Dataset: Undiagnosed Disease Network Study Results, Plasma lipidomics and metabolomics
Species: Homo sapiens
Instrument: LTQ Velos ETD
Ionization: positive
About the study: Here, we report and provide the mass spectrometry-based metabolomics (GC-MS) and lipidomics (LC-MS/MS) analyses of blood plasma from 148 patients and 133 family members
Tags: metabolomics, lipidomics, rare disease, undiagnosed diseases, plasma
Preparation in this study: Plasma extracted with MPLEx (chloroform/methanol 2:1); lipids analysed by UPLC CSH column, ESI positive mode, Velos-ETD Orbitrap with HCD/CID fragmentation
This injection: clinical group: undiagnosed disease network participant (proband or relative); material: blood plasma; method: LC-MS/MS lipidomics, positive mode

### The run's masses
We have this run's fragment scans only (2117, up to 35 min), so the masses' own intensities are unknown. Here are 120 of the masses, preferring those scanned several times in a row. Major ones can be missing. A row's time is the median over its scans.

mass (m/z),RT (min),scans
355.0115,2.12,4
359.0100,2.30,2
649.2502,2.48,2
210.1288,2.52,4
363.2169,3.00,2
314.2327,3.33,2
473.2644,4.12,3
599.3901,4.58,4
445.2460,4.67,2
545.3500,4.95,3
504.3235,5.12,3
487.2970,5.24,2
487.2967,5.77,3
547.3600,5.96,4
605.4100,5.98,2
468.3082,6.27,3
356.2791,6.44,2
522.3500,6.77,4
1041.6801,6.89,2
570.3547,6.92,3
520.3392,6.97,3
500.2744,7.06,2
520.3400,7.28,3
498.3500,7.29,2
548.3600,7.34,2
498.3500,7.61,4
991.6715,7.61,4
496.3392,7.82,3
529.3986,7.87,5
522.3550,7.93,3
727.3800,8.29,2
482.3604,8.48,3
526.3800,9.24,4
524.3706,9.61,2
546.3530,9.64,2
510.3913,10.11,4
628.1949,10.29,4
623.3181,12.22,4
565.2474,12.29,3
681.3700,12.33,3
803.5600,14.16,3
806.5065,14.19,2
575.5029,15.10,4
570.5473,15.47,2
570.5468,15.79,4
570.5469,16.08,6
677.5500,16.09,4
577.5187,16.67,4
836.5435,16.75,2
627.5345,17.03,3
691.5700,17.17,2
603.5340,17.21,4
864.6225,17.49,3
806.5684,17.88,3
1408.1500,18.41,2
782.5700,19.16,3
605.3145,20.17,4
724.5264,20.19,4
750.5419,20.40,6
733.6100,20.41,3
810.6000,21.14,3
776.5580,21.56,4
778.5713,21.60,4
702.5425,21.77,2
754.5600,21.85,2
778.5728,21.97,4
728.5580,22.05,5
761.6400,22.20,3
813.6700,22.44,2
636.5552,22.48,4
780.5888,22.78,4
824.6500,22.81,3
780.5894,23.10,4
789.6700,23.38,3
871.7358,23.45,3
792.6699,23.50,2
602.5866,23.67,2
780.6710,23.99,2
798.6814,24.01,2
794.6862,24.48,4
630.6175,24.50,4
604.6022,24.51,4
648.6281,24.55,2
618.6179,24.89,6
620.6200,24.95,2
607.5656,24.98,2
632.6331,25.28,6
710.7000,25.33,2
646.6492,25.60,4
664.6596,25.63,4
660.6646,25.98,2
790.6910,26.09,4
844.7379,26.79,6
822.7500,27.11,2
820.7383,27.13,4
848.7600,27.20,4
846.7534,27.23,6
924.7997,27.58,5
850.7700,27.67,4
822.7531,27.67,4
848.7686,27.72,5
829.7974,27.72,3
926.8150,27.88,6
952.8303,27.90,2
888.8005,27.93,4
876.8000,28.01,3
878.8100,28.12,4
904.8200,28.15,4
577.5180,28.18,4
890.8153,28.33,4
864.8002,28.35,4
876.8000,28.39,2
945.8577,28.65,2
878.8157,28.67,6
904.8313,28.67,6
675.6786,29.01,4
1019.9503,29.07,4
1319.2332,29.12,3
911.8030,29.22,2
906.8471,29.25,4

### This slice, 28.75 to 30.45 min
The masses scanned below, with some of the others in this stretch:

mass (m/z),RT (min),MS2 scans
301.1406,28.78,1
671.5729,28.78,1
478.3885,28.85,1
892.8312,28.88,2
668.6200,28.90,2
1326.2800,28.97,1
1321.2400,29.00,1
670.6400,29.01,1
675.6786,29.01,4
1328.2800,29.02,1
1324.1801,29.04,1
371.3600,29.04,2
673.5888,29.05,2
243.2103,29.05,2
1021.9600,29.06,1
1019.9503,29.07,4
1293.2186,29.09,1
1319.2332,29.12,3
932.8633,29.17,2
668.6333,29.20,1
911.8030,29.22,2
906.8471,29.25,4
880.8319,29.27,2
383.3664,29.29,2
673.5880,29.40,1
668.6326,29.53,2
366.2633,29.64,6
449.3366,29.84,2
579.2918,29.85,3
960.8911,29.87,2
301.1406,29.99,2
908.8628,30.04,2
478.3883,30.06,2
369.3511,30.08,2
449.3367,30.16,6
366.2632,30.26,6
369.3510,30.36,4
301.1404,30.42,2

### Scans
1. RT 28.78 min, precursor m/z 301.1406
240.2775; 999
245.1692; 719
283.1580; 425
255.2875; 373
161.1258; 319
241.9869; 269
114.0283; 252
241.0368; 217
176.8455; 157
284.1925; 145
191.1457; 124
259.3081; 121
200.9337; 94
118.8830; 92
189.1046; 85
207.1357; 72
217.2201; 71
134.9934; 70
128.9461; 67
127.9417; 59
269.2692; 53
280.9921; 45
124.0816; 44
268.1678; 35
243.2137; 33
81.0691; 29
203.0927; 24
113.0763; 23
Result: Ion formula probably C16H22NaO4+. This scan alone may not settle the call. Much of the strong signal is not assigned to this ion.

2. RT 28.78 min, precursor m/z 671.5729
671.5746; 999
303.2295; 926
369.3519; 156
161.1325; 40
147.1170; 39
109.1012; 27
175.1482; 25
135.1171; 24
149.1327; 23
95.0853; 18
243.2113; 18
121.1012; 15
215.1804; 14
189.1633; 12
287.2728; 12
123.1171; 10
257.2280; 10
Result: A weak lead: CE 18:2, C45H76O2, [M+Na]+.
Peaks:
671.5746 C45H76NaO2+ precursor
369.3519 C27H45+
303.2295 C18H32NaO2+
161.1325 C12H17+
147.1170 C11H15+

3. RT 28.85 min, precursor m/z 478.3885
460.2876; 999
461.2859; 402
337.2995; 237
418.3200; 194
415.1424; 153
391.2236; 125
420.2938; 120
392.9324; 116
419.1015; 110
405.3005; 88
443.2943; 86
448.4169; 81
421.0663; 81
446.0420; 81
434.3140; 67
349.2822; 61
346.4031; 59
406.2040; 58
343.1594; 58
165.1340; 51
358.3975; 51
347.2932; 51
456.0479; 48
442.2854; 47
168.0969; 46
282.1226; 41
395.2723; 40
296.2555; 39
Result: Ion formula probably C29H52NO4+. Much of the strong signal is not assigned to this ion.

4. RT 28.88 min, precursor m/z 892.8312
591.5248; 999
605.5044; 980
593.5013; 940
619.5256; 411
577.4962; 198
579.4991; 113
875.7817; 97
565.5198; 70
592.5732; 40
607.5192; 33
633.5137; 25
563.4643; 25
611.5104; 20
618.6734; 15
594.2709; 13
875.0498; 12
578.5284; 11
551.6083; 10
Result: Ion formula probably C56H110NO6+.
Peaks:
593.5013 C36H67NO5+•
591.5248 C37H69NO4+•
579.4991 C36H67O5+
565.5198 C36H69O4+

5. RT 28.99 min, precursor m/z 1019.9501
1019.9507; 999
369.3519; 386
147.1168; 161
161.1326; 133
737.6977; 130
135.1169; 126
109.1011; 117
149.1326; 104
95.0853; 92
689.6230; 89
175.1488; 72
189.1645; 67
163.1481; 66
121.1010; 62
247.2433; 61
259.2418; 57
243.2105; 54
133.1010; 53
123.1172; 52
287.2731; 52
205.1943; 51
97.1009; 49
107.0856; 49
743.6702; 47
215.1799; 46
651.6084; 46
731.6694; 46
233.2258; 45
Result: Likely formula C72H122O2 ([M+H]+, ion C72H123O2+). This scan alone may not settle the call.
Peaks:
1019.9507 C72H123O2+ precursor
743.6702 C52H87O2+
737.6977 C54H89+
731.6694 C51H87O2+
689.6230 C48H81O2+
651.6084 C45H79O2+
369.3519 C27H45+
287.2731 C21H35+
259.2418 C19H31+
247.2433 C18H31+
243.2105 C18H27+
233.2258 C17H29+
215.1799 C16H23+
205.1943 C15H25+
189.1645 C14H21+
175.1488 C13H19+
163.1481 C12H19+
161.1326 C12H17+
149.1326 C11H17+
147.1168 C11H15+
135.1169 C10H15+
133.1010 C10H13+
123.1172 C9H15+
121.1010 C9H13+
109.1011 C8H13+
107.0856 C8H11+
97.1009 C7H13+
95.0853 C7H11+
Structure candidates for C72H122O2 [M+H]+, most likely first:
CC(C)CCCC(C)C1CCC2C3CC=C4CC(CCCCCCCCC=CCCCCCCCC(=O)OC5CCC6(C)C(=CCC7C6CCC6(C)C(C(C)CCCC(C)C)CCC76)C5)CCC4(C)C3CCC12C, p=0.25
not listed, p=0.75

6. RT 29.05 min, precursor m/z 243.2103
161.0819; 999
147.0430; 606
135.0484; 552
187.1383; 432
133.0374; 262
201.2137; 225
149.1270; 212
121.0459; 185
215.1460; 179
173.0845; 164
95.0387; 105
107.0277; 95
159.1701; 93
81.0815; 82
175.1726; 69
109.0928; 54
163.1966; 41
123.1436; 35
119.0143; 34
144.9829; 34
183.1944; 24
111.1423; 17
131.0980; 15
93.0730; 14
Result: Ion formula C18H27+; adduct and structure open. This scan alone may not settle the call. Much of the strong signal is not assigned to this ion.

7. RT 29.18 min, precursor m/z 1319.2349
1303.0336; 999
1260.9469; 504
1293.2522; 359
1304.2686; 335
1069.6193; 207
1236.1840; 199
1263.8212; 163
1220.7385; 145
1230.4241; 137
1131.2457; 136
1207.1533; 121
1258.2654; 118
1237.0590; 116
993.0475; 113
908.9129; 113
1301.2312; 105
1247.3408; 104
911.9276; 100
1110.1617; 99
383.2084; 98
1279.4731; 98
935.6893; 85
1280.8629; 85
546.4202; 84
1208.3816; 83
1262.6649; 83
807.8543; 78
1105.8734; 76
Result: Ion formula C90H160NO4+; adduct and structure open. This ion alone may not settle the call. Much of the strong signal is not assigned to this ion.

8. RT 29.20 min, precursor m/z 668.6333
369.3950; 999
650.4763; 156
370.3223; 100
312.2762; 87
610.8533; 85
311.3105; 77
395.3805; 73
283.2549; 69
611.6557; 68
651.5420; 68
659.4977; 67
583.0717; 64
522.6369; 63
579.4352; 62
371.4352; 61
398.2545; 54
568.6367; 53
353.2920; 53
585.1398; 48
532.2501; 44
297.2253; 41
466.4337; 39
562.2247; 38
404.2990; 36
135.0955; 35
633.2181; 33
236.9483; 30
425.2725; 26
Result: Ion formula probably C45H82NO2+.

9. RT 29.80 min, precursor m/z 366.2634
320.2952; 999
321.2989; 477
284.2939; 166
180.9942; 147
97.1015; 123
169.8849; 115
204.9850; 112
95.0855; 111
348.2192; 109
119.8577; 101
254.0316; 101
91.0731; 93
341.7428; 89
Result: Ion formula probably C21H36NO4+. This scan alone may not settle the call.

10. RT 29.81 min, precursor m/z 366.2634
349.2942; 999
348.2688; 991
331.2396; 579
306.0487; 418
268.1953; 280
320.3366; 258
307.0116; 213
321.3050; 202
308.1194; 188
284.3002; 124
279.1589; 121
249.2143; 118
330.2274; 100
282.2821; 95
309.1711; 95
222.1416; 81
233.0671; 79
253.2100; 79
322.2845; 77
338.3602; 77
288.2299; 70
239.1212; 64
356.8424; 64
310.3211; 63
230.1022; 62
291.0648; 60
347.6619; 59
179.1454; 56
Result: Ion formula probably C21H36NO4+. Much of the strong signal is not assigned to this ion.

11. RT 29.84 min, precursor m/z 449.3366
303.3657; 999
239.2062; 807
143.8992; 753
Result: Ion formula probably C26H45N2O4+. This scan alone may not settle the call.

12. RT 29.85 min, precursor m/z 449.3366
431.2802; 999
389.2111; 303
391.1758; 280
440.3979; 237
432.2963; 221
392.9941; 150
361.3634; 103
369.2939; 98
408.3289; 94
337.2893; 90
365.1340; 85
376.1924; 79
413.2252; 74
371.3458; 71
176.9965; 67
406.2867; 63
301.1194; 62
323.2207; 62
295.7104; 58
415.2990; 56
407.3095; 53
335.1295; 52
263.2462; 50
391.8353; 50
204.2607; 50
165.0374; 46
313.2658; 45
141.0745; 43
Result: Ion formula probably C26H45N2O4+. This scan alone may not settle the call. Much of the strong signal is not assigned to this ion.

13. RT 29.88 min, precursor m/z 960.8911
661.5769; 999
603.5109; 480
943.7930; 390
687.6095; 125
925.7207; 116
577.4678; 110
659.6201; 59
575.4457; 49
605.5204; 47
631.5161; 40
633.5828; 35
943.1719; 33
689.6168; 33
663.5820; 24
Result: Ion formula C61H118NO6+; adduct and structure open. This scan alone may not settle the call.

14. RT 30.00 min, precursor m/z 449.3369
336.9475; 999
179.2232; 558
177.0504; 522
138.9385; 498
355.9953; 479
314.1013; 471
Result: Ion formula probably C26H45N2O4+. This scan alone may not settle the call.

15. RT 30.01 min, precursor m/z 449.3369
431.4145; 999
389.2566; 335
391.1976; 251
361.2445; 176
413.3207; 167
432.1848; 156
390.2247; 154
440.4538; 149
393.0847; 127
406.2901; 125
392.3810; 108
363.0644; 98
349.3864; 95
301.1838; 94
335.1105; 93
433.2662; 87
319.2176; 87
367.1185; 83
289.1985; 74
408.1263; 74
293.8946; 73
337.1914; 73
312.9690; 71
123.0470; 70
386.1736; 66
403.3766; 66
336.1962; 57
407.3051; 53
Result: Ion formula probably C26H45N2O4+. This scan alone may not settle the call. Much of the strong signal is not assigned to this ion.

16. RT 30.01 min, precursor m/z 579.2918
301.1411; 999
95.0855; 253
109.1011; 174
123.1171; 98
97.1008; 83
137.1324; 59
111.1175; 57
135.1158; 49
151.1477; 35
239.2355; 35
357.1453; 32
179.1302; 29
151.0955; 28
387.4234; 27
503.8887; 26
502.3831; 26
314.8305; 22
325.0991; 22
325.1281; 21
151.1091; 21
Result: Ion formula probably C32H44NaO8+.
Peaks:
301.1411 C16H22NaO4+
137.1324 C10H17+
123.1171 C9H15+
111.1175 C8H15+
109.1011 C8H13+
97.1008 C7H13+
95.0855 C7H11+

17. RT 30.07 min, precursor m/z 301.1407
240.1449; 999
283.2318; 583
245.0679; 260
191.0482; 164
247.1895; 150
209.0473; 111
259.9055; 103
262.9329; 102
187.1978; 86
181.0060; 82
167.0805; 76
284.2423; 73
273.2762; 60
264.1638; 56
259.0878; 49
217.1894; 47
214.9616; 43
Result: Ion formula probably C16H22NaO4+. This scan alone may not settle the call. Much of the strong signal is not assigned to this ion.

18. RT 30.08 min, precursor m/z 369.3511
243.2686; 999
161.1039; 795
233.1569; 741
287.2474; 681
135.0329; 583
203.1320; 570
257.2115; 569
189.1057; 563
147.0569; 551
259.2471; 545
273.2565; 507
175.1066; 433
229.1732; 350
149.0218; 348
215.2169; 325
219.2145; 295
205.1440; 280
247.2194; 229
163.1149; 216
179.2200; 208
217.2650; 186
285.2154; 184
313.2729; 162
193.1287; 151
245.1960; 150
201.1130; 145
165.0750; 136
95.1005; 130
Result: Ion formula C27H45+; adduct and structure open. This scan alone may not settle the call. Much of the strong signal is not assigned to this ion.

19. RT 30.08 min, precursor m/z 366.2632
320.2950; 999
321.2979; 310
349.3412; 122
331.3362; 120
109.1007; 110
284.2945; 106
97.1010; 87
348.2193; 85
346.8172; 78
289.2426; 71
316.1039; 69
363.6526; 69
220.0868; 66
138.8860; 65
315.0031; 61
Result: Ion formula probably C21H36NO4+. This scan alone may not settle the call.

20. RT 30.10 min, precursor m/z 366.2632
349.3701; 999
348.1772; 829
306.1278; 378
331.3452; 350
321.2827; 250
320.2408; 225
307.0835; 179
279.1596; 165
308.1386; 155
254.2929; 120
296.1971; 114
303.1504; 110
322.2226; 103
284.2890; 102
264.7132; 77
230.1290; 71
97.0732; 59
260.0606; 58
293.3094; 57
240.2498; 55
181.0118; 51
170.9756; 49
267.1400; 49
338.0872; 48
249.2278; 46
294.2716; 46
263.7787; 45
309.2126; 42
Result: Ion formula probably C21H36NO4+. Much of the strong signal is not assigned to this ion.

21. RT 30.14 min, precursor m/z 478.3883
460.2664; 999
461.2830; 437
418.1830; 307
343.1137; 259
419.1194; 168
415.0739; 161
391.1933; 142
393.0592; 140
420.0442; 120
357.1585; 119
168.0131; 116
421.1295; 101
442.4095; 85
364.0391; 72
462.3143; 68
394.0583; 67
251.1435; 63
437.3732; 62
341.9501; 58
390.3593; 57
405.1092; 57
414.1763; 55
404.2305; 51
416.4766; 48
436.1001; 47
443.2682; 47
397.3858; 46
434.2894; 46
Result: Ion formula probably C29H52NO4+. Much of the strong signal is not assigned to this ion.

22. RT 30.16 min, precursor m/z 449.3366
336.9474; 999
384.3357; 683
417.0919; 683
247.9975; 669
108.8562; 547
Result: Ion formula probably C26H45N2O4+. This scan alone may not settle the call.

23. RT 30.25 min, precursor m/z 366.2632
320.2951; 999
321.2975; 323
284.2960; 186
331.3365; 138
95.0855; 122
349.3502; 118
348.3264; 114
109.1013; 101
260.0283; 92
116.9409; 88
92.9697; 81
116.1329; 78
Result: Ion formula probably C21H36NO4+. This scan alone may not settle the call.

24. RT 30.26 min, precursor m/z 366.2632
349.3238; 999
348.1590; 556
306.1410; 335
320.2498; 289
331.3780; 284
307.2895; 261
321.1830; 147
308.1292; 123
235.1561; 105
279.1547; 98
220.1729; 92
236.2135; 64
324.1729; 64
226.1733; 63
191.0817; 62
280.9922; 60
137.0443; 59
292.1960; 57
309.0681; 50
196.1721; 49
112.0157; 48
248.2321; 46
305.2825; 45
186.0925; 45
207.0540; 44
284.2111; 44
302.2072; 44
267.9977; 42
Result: Ion formula probably C21H36NO4+. Much of the strong signal is not assigned to this ion.

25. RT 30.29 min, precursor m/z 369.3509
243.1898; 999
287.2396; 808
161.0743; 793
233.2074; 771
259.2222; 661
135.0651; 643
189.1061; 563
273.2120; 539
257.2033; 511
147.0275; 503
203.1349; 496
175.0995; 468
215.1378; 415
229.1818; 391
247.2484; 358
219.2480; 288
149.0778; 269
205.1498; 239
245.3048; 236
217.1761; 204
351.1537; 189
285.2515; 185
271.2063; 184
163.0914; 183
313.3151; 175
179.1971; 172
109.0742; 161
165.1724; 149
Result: Ion formula probably C27H45+. This scan alone may not settle the call. Much of the strong signal is not assigned to this ion.

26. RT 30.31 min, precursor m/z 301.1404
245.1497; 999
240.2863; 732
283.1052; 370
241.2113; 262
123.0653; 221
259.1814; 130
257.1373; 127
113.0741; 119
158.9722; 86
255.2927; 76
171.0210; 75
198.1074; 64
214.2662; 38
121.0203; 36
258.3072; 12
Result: Ion formula probably C16H22NaO4+. This scan alone may not settle the call. Much of the strong signal is not assigned to this ion.

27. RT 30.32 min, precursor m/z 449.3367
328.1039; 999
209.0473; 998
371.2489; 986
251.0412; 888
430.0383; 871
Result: Ion formula probably C26H45N2O4+. This scan alone may not settle the call.

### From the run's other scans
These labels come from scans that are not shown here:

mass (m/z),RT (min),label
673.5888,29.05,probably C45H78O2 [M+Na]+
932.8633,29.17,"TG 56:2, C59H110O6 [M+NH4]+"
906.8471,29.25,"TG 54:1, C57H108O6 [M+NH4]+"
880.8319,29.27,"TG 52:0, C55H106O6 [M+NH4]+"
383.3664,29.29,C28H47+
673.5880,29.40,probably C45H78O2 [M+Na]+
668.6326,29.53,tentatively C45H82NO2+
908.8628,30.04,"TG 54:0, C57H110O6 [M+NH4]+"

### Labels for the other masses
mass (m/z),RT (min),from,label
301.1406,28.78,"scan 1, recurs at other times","tentatively C16H22NaO4+ (the spectrum may be mixed) (perhaps background, or a peak's tail)"
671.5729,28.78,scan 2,"tentatively CE 18:2, C45H76O2 [M+Na]+"
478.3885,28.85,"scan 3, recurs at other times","tentatively C29H52NO4+ (the spectrum may be mixed) (perhaps background, or a peak's tail)"
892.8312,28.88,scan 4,tentatively C56H110NO6+
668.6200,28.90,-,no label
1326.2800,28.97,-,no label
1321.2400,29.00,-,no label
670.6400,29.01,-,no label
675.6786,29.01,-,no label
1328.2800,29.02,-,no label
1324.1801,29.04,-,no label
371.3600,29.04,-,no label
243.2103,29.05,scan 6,probably C18H27+ (the spectrum may be mixed)
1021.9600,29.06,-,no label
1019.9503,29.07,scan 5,probably C72H122O2 [M+H]+
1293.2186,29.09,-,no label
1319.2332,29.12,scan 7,probably C90H160NO4+ (the spectrum may be mixed)
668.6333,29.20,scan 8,tentatively C45H82NO2+
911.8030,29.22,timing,probably [M+Na]+ of the molecule that gives 906.8471 (TG 54:1)
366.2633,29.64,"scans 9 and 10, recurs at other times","tentatively C21H36NO4+ (perhaps background, or a peak's tail)"
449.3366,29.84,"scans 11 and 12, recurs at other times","tentatively C26H45N2O4+ (perhaps background, or a peak's tail)"
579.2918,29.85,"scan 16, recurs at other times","tentatively C32H44NaO8+ (perhaps background, or a peak's tail)"
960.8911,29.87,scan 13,probably C61H118NO6+
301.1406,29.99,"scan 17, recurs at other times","tentatively C16H22NaO4+ (the spectrum may be mixed) (perhaps background, or a peak's tail)"
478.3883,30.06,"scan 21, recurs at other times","tentatively C29H52NO4+ (the spectrum may be mixed) (perhaps background, or a peak's tail)"
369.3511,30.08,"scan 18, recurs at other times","probably C27H45+ (the spectrum may be mixed) (perhaps background, or a peak's tail)"
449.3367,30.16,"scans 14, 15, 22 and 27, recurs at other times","tentatively C26H45N2O4+ (perhaps background, or a peak's tail)"
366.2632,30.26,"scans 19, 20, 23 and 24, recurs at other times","tentatively C21H36NO4+ (perhaps background, or a peak's tail)"
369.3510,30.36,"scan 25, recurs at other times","tentatively C27H45+ (the spectrum may be mixed) (perhaps background, or a peak's tail)"
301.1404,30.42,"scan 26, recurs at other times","tentatively C16H22NaO4+ (the spectrum may be mixed) (perhaps background, or a peak's tail)"

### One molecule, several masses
- At 29.25 min, 2 masses probably come from one molecule, TG 54:1 (C57H108O6): 906.8471 [M+NH4]+ and 911.8030 [M+Na]+.